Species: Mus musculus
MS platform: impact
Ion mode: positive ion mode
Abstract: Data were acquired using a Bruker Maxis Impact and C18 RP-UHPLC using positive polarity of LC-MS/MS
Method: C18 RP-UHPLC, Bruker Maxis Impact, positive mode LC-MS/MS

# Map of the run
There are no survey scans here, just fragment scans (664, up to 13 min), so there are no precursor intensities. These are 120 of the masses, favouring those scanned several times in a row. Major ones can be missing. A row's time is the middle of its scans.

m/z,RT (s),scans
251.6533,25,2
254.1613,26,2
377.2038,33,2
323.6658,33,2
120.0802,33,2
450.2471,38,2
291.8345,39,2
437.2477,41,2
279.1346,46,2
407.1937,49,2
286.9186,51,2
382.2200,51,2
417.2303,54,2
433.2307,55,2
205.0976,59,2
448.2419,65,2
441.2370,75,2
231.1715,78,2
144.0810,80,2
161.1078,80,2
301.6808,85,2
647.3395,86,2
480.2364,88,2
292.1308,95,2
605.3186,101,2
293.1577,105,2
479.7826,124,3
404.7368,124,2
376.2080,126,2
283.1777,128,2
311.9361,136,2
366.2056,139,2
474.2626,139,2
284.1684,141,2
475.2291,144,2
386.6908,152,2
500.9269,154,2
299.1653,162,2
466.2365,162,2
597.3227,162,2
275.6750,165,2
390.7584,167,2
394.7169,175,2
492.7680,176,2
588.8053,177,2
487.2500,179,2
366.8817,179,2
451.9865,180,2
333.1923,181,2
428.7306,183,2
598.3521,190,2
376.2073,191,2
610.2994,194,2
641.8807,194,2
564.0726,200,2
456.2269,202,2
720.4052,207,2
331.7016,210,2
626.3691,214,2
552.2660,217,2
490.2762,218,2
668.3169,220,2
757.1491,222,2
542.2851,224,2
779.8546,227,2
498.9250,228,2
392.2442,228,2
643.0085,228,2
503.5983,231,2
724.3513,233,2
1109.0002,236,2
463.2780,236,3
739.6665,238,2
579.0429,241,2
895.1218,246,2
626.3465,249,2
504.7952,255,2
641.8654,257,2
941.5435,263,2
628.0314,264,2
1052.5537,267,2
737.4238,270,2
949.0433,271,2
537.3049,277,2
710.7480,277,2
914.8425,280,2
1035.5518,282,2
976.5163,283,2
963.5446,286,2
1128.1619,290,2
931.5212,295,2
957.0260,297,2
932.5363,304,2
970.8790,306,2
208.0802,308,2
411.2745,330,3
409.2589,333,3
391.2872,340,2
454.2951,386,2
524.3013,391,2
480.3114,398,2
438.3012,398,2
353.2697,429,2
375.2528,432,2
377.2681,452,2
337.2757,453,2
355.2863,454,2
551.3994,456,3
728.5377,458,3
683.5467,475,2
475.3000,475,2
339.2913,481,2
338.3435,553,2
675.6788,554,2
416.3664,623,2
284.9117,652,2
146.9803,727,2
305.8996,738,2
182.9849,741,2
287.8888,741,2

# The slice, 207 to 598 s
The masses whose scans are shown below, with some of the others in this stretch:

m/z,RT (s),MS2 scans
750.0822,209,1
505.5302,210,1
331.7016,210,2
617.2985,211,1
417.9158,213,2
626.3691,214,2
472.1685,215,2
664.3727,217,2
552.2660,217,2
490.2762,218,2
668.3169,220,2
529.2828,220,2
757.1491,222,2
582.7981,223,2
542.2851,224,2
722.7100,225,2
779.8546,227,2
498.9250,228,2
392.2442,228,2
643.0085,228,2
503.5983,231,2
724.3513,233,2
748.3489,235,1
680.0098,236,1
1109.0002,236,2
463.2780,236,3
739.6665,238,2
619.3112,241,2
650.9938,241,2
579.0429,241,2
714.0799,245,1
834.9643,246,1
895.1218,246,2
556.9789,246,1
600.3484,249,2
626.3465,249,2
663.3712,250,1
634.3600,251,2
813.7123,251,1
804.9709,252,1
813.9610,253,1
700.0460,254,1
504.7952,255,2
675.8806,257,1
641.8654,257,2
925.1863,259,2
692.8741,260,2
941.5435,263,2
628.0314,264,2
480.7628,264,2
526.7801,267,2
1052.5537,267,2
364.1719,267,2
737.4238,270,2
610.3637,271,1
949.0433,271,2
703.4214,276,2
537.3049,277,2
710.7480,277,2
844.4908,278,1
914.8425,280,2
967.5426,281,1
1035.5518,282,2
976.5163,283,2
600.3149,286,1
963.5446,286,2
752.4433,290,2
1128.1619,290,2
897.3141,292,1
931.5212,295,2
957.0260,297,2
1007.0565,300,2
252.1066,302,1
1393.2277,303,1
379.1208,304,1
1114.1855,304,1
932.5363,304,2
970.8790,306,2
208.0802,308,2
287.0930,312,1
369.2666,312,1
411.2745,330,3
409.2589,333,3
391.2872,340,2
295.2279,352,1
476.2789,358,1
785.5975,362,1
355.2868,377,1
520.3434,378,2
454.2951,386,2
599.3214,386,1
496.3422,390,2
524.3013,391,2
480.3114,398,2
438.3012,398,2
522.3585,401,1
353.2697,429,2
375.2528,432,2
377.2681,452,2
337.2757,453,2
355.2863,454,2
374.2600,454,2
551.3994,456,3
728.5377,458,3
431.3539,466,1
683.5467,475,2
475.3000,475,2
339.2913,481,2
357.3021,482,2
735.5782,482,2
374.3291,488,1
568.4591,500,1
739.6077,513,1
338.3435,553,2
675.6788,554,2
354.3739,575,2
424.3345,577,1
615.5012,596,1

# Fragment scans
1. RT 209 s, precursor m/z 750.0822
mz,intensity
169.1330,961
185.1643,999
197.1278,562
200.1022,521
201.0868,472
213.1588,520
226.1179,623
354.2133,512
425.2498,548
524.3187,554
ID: No annotation.

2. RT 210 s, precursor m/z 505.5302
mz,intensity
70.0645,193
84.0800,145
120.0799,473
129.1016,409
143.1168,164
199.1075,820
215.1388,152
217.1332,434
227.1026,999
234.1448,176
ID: Low-mass fragments fit 84.0800 C5H10N+, 70.0645 C4H8N+.

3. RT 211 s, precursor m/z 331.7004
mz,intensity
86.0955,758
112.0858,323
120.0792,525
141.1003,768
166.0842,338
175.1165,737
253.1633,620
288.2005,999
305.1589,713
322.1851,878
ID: Not annotated.

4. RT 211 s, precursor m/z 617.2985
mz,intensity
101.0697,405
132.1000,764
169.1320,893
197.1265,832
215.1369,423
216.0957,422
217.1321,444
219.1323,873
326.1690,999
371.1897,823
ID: Ion formula probably C29H41N6O9+. This spectrum alone may not be enough to confirm it.
Assigned peaks:
- 371.1897 C11H27N6O8+
- 216.0957 C6H12N6O3+•
- 197.1265 C8H15N5O+•

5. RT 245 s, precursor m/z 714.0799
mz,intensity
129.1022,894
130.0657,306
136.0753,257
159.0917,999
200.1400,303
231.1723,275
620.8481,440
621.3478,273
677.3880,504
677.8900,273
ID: Low-mass fragments fit 159.0917 C10H11N2+, 130.0657 C9H8N+.

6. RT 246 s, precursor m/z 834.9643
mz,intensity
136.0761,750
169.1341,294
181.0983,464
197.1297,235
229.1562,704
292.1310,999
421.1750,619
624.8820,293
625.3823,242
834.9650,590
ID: Low-mass fragments fit 169.1341 C9H17N2O+, 136.0761 C8H10NO+.

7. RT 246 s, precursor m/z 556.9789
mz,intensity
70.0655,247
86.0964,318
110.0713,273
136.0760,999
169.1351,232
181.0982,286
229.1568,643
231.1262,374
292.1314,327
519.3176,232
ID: Low-mass fragments fit 136.0760 C8H10NO+, 86.0964 C5H12N+, 70.0655 C4H8N+.

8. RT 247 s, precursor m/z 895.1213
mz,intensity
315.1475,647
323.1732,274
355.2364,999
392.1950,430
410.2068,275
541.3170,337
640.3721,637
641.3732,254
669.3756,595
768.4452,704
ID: Not annotated.

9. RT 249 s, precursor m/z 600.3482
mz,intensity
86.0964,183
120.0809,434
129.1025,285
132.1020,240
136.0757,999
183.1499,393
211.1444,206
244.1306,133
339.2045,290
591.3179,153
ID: Low-mass fragments fit 120.0809 C8H10N+, 86.0964 C5H12N+.

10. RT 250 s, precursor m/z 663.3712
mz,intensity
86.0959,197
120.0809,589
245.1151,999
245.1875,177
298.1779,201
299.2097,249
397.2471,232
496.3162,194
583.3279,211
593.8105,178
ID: Low-mass fragments fit 120.0809 C8H10N+, 86.0959 C5H12N+.

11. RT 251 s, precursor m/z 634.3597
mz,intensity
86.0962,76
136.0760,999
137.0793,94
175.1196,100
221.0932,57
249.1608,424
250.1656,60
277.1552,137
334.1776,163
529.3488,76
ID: Low-mass fragments fit 136.0760 C8H10NO+, 86.0962 C5H12N+.

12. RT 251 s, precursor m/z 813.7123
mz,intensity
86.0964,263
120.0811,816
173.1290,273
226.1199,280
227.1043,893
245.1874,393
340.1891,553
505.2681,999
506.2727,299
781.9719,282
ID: Low-mass fragments fit 120.0811 C8H10N+, 86.0964 C5H12N+.

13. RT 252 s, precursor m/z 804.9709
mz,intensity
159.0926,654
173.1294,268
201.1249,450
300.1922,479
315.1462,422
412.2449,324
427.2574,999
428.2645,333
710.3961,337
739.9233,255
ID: Not annotated.

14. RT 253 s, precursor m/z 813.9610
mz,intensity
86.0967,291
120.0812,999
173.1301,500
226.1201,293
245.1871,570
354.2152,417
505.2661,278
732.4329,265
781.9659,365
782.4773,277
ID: Low-mass fragments fit 120.0812 C8H10N+, 86.0967 C5H12N+.

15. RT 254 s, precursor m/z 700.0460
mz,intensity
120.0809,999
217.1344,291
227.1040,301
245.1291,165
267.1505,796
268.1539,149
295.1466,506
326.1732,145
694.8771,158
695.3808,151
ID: Low-mass fragments fit 120.0809 C8H10N+.

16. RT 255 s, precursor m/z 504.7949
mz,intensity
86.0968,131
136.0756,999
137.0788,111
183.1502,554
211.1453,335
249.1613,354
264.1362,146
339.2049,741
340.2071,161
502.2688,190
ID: Low-mass fragments fit 86.0968 C5H12N+.

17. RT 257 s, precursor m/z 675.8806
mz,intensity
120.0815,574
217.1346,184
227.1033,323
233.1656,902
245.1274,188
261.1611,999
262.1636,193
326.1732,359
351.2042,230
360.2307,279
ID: Low-mass fragments fit 120.0815 C8H10N+.

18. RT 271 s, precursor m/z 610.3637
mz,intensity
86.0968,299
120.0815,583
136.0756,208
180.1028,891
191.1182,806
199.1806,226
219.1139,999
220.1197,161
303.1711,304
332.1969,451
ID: Ion C33H48N5O6+, likely [M+H]+ of C33H47N5O6; structure open. Class: Polypeptides.
Assigned peaks:
- 332.1969 C18H26N3O3+
- 303.1711 C17H23N2O3+
- 219.1139 C12H15N2O2+
- 199.1806 C11H23N2O+
- 191.1182 C11H15N2O+
- 180.1028 C10H14NO2+
- 136.0756 C8H10NO+
- 120.0815 C8H10N+
- 86.0968 C5H12N+

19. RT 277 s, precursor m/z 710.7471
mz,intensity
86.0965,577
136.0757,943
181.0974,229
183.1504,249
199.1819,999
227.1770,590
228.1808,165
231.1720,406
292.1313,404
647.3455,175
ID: Low-mass fragments fit 86.0965 C5H12N+.

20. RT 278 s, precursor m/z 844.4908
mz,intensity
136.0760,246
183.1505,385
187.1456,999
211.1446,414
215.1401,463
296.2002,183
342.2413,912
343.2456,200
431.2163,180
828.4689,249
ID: Low-mass fragments fit 136.0760 C8H10NO+.

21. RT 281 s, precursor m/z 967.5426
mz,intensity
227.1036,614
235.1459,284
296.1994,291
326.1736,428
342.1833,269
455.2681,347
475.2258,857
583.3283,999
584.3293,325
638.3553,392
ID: Unknown.

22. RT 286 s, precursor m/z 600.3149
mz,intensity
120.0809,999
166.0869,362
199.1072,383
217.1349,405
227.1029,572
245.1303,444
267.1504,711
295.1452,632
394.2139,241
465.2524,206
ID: Low-mass fragments fit 120.0809 C8H10N+.

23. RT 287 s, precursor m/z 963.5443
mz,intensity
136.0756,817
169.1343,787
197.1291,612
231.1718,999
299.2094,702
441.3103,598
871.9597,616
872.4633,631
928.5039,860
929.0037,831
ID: Losses from the precursor: H2O + NH3 to 928.5039. Low-mass fragments fit 169.1343 C9H17N2O+.

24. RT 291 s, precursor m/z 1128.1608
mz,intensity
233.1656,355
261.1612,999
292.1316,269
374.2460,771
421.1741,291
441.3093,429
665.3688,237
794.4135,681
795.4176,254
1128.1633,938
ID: No confident match or formula.

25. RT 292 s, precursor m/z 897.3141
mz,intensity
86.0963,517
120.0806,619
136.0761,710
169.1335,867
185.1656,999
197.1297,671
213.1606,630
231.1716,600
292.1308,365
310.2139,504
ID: Low-mass fragments fit 136.0761 C8H10NO+, 120.0806 C8H10N+, 86.0963 C5H12N+.

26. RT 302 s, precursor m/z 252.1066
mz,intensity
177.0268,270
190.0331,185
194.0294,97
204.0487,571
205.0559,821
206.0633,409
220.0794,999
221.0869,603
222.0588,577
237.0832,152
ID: Ion formula probably C13H18NO2S+.
Assigned peaks:
- 237.0832 C12H15NO2S+•
- 222.0588 C11H12NO2S+ loss of C2H6
- 221.0869 C12H15NOS+•
- 220.0794 C12H14NOS+ loss of CH4O
- 206.0633 C11H12NOS+ loss of C2H6O
- 205.0559 C11H11NOS+•
- 204.0487 C11H10NOS+
- 190.0331 C10H8NOS+

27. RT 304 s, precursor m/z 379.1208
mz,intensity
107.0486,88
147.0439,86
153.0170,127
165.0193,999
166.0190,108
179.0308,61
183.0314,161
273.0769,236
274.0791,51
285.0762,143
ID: Ion C22H19O6+, likely [M+H]+ of C22H18O6; structure open. Class: Diarylheptanoids.
Ranked candidates for C22H18O6 [M+H]+:
- 0.13 Phelligrin A, O=C1CC(c2ccc(O)cc2)Oc2cc(O)c(Cc3ccccc3O)c(O)c21
- 0.04 O=C1CC(c2ccc(O)cc2)Oc2c(Cc3ccccc3O)c(O)cc(O)c21 (in silico)
- 0.83 something else
Assigned peaks:
- 285.0762 C16H13O5+ loss of C6H6O
- 273.0769 C15H13O5+
- 165.0193 C8H5O4+
- 147.0439 C9H7O2+
- 107.0486 C7H7O+

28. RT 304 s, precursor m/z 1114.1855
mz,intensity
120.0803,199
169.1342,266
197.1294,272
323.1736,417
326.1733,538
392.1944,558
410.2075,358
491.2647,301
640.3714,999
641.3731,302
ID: Low-mass fragments fit 169.1342 C9H17N2O+, 120.0803 C8H10N+.

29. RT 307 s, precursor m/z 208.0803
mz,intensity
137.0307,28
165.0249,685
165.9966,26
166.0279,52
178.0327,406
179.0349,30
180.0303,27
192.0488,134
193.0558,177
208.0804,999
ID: Ion C11H14NOS+, likely [M+H]+ of C11H13NOS; structure open.
Assigned peaks:
- 208.0804 precursor
- 193.0558 C10H11NOS+•
- 192.0488 C10H10NOS+ loss of CH4
- 178.0327 C9H8NOS+ loss of C2H6
- 165.0249 C8H7NOS+•

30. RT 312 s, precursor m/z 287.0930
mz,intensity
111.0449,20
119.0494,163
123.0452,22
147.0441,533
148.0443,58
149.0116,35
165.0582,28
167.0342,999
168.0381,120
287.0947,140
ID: C16H14O5, seen as [M+H]+. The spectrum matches Sakuranetin, COc1cc(O)c2c(c1)OC(c1ccc(O)cc1)CC2=O (MSI level 2). Belongs to Phenylpropanoids and polyketides / Flavonoids.
Assigned peaks:
- 287.0947 precursor
- 167.0342 C8H7O4+
- 147.0441 C9H7O2+
- 119.0494 C8H7O+
- 111.0449 C6H7O2+

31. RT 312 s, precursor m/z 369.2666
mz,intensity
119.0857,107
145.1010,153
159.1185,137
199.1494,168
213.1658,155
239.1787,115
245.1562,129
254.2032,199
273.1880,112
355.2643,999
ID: Ion formula probably C21H37O5+. Another ion of the same compound would help confirm this. Some main peaks are unassigned, so the spectrum may be mixed.

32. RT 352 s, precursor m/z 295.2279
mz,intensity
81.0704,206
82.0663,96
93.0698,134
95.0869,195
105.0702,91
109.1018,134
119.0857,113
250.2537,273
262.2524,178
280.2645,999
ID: Ion formula probably C18H31O3+. This spectrum alone may not be enough to confirm it. Some main peaks are unassigned, so the spectrum may be mixed.

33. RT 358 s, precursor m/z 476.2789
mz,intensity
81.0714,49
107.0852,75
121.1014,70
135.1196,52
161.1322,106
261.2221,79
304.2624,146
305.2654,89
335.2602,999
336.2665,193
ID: [M+H]+ of LPE 18:3, C23H42NO7P (rule-based lipid annotation).
Assigned peaks:
- 335.2602 C21H35O3+
- 304.2624 C20H34NO+
- 261.2221 C18H29O+
- 161.1322 C12H17+
- 121.1014 C9H13+
- 107.0852 C8H11+

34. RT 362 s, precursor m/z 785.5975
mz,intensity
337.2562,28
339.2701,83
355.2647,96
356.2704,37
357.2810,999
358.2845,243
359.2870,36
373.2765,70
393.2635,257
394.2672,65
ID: Composition C48H81O8+; not identified further. Class: Steroids and steroid derivatives.
Assigned peaks:
- 393.2635 C23H37O5+
- 357.2810 C24H37O2+
- 355.2647 C24H35O2+
- 339.2701 C24H35O+

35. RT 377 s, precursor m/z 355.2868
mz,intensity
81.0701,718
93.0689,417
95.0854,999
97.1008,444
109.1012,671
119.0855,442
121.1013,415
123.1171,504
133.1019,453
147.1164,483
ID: Composition C21H39O4+; not identified further.
Assigned peaks:
- 147.1164 C11H15+
- 133.1019 C10H13+
- 123.1171 C9H15+
- 121.1013 C9H13+
- 119.0855 C9H11+
- 109.1012 C8H13+
- 97.1008 C7H13+
- 95.0854 C7H11+
- 81.0701 C6H9+

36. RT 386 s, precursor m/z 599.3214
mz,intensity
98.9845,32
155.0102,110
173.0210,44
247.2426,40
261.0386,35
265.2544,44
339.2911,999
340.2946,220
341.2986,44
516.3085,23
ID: Ion C27H52O12P+, likely [M+H]+ of C27H51O12P; structure open. Class: Glycerophospholipids.
Assigned peaks:
- 339.2911 C21H39O3+
- 247.2426 C18H31+
- 173.0210 C3H10O6P+
- 155.0102 C3H8O5P+

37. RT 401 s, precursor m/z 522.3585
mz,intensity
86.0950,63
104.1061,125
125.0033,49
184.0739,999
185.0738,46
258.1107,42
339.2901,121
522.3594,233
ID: LPC 18:1, C26H52NO7P, [M+H]+; lysophosphatidylcholine by its class-specific fragments.
Assigned peaks:
- 522.3594 precursor
- 339.2901 C21H39O3+
- 258.1107 C8H21NO6P+
- 184.0739 C5H15NO4P+
- 104.1061 C5H14NO+

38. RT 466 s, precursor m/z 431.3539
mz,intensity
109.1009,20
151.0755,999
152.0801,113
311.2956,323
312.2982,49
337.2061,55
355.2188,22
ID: Composition C28H47O3+; not identified further.
Ranked candidates for C28H46O3 [M+H]+:
- 0.07 Cc1c(O)cc2c(c1C)OC(C)(CCCC(C)CCCC(C)CCCC(C)C)CC2=O
- 0.05 CC(=CCC1=C(O)C(C)=C(C)C(=O)C1=O)CCCC(C)CCCC(C)CCCC(C)C
- 0.03 Cc1c(O)cc2c(c1C)OC(C)(CCCC(C)CCCC(C)CCC1OC1(C)C)CC2 (in silico)
- 0.03 Cc1c(O)cc2c(c1C)OC(C)(CCCC(C)CCCC(C)CCCC(C)C=O)CC2 (in silico)
- 0.82 something else
Assigned peaks:
- 311.2956 C20H39O2+
- 151.0755 C9H11O2+

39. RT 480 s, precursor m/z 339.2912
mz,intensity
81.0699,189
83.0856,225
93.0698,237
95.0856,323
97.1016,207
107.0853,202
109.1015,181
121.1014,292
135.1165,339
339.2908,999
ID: Composition C21H39O3+; not identified further.
Assigned peaks:
- 339.2908 precursor
- 135.1165 C10H15+
- 121.1014 C9H13+
- 109.1015 C8H13+
- 107.0853 C8H11+
- 97.1016 C7H13+
- 95.0856 C7H11+
- 93.0698 C7H9+
- 83.0856 C6H11+
- 81.0699 C6H9+

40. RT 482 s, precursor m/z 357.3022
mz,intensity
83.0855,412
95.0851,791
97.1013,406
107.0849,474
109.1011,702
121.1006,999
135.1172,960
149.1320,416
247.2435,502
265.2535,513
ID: C21H40O4, seen as [M+H]+: MG 18:1. Compound class: monoacylglycerol.
Assigned peaks:
- 265.2535 C18H33O+ loss of C3H8O3
- 247.2435 C18H31+
- 149.1320 C11H17+
- 135.1172 C10H15+
- 121.1006 C9H13+
- 109.1011 C8H13+
- 107.0849 C8H11+
- 97.1013 C7H13+
- 95.0851 C7H11+
- 83.0855 C6H11+

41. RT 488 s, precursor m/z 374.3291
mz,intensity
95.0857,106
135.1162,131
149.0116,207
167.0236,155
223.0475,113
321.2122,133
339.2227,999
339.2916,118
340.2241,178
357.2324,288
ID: Composition C21H44NO4+; not identified further. A better scan would help confirm this. Some main peaks are unassigned, so the spectrum may be mixed.

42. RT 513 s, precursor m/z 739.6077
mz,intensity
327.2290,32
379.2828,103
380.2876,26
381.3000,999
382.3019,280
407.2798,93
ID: Composition C42H84NaO8+; not identified further. Class: Glycerolipids.
Assigned peaks:
- 381.3000 C23H41O4+

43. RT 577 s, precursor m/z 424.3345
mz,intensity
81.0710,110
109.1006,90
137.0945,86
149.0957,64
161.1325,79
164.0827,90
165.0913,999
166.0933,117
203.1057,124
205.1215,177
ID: Low-mass fragments fit 161.1325 C12H17+, 109.1006 C8H13+.

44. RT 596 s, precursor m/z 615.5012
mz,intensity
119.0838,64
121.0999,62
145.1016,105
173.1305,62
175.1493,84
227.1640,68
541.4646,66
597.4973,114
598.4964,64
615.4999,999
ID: Ion formula probably C39H67O5+.

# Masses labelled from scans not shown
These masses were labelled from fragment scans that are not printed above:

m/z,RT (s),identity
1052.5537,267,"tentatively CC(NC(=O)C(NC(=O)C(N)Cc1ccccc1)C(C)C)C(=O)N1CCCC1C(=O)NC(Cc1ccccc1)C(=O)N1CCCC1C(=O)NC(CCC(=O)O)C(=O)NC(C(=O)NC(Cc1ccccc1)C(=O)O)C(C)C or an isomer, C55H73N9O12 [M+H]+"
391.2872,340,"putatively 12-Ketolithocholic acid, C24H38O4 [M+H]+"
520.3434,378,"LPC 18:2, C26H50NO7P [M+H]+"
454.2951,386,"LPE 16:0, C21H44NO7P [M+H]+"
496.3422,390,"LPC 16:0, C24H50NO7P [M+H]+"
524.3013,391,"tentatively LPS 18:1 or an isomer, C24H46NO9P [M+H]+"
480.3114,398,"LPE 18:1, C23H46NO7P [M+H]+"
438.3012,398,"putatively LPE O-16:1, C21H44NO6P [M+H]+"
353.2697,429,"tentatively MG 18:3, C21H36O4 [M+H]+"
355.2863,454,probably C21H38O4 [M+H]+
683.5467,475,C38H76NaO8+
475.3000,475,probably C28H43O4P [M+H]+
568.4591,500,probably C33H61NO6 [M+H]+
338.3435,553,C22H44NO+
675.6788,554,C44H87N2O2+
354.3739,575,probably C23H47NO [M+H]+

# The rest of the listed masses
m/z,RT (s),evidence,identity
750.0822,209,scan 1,not assigned
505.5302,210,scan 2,not assigned
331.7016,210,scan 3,not assigned
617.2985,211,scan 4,tentatively C29H41N6O9+
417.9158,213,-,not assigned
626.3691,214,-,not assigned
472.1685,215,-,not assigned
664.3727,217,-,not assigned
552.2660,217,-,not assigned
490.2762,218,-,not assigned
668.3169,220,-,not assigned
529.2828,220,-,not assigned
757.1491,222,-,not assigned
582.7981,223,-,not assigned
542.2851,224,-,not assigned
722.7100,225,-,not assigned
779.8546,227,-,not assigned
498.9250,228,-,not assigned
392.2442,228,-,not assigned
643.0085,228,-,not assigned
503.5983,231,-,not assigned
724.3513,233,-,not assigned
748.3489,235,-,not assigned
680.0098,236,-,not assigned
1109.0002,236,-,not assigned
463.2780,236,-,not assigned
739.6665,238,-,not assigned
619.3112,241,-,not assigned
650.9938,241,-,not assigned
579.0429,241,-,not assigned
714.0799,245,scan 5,not assigned
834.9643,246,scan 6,not assigned
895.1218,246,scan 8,not assigned
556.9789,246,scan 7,not assigned
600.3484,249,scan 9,not assigned
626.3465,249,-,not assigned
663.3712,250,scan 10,not assigned
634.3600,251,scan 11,not assigned
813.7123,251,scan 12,not assigned
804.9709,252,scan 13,not assigned
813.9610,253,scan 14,not assigned
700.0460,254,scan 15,not assigned
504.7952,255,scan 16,not assigned
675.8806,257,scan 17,not assigned
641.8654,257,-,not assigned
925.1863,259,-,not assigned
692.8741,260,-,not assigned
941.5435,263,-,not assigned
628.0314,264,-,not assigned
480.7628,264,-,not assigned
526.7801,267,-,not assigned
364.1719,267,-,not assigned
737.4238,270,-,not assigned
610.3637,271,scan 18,probably C33H47N5O6 [M+H]+
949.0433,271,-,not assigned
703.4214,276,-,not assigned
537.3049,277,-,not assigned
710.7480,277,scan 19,not assigned
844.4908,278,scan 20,not assigned
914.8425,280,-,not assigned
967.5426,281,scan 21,not assigned
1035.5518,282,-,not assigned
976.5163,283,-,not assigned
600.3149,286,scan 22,not assigned
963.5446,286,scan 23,not assigned
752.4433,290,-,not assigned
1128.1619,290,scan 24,not assigned
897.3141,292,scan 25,not assigned
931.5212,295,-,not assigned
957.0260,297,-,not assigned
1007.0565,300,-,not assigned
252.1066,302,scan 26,tentatively C13H18NO2S+
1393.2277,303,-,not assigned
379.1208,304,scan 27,probably C22H18O6 [M+H]+
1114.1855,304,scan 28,not assigned
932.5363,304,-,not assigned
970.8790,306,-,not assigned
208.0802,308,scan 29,probably C11H13NOS [M+H]+
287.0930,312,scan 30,"putatively Sakuranetin, C16H14O5 [M+H]+"
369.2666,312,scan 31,tentatively C21H37O5+ (the spectrum may be mixed)
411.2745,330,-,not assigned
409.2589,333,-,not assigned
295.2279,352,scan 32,tentatively C18H31O3+ (the spectrum may be mixed)
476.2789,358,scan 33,"LPE 18:3, C23H42NO7P [M+H]+"
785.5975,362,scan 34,C48H81O8+
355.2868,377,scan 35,C21H39O4+
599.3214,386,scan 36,probably C27H51O12P [M+H]+
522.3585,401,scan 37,"LPC 18:1, C26H52NO7P [M+H]+"
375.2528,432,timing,probably [M+Na]+ of the molecule that gives 353.2697 (tentatively MG 18:3)
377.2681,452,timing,probably [M+Na]+ of the molecule that gives 355.2863 (C21H38O4)
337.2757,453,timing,probably [M+H-H2O]+ of the molecule that gives 355.2863 (C21H38O4)
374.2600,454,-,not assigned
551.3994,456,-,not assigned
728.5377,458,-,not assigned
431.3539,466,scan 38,C28H47O3+
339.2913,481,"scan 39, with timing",probably [M+H-H2O]+ of the molecule that gives 357.3021 (putatively MG 18:1)
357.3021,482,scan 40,"putatively MG 18:1, C21H40O4 [M+H]+"
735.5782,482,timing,probably [2M+Na]+ of the molecule that gives 357.3021 (putatively MG 18:1)
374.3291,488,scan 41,probably C21H44NO4+ (the spectrum may be mixed)
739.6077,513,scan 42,C42H84NaO8+
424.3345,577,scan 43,not assigned
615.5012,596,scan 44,tentatively C39H67O5+

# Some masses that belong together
- At 429 s, 2 masses probably come from one molecule, tentatively MG 18:3 (C21H36O4): 353.2697 [M+H]+ and 375.2528 [M+Na]+.
- At 454 s, 3 masses probably come from one molecule, C21H38O4: 355.2863 [M+H]+, 377.2681 [M+Na]+ and 337.2757 [M+H-H2O]+.
- At 482 s, 3 masses probably come from one molecule, putatively MG 18:1 (C21H40O4): 357.3021 [M+H]+, 339.2913 [M+H-H2O]+ and 735.5782 [2M+Na]+.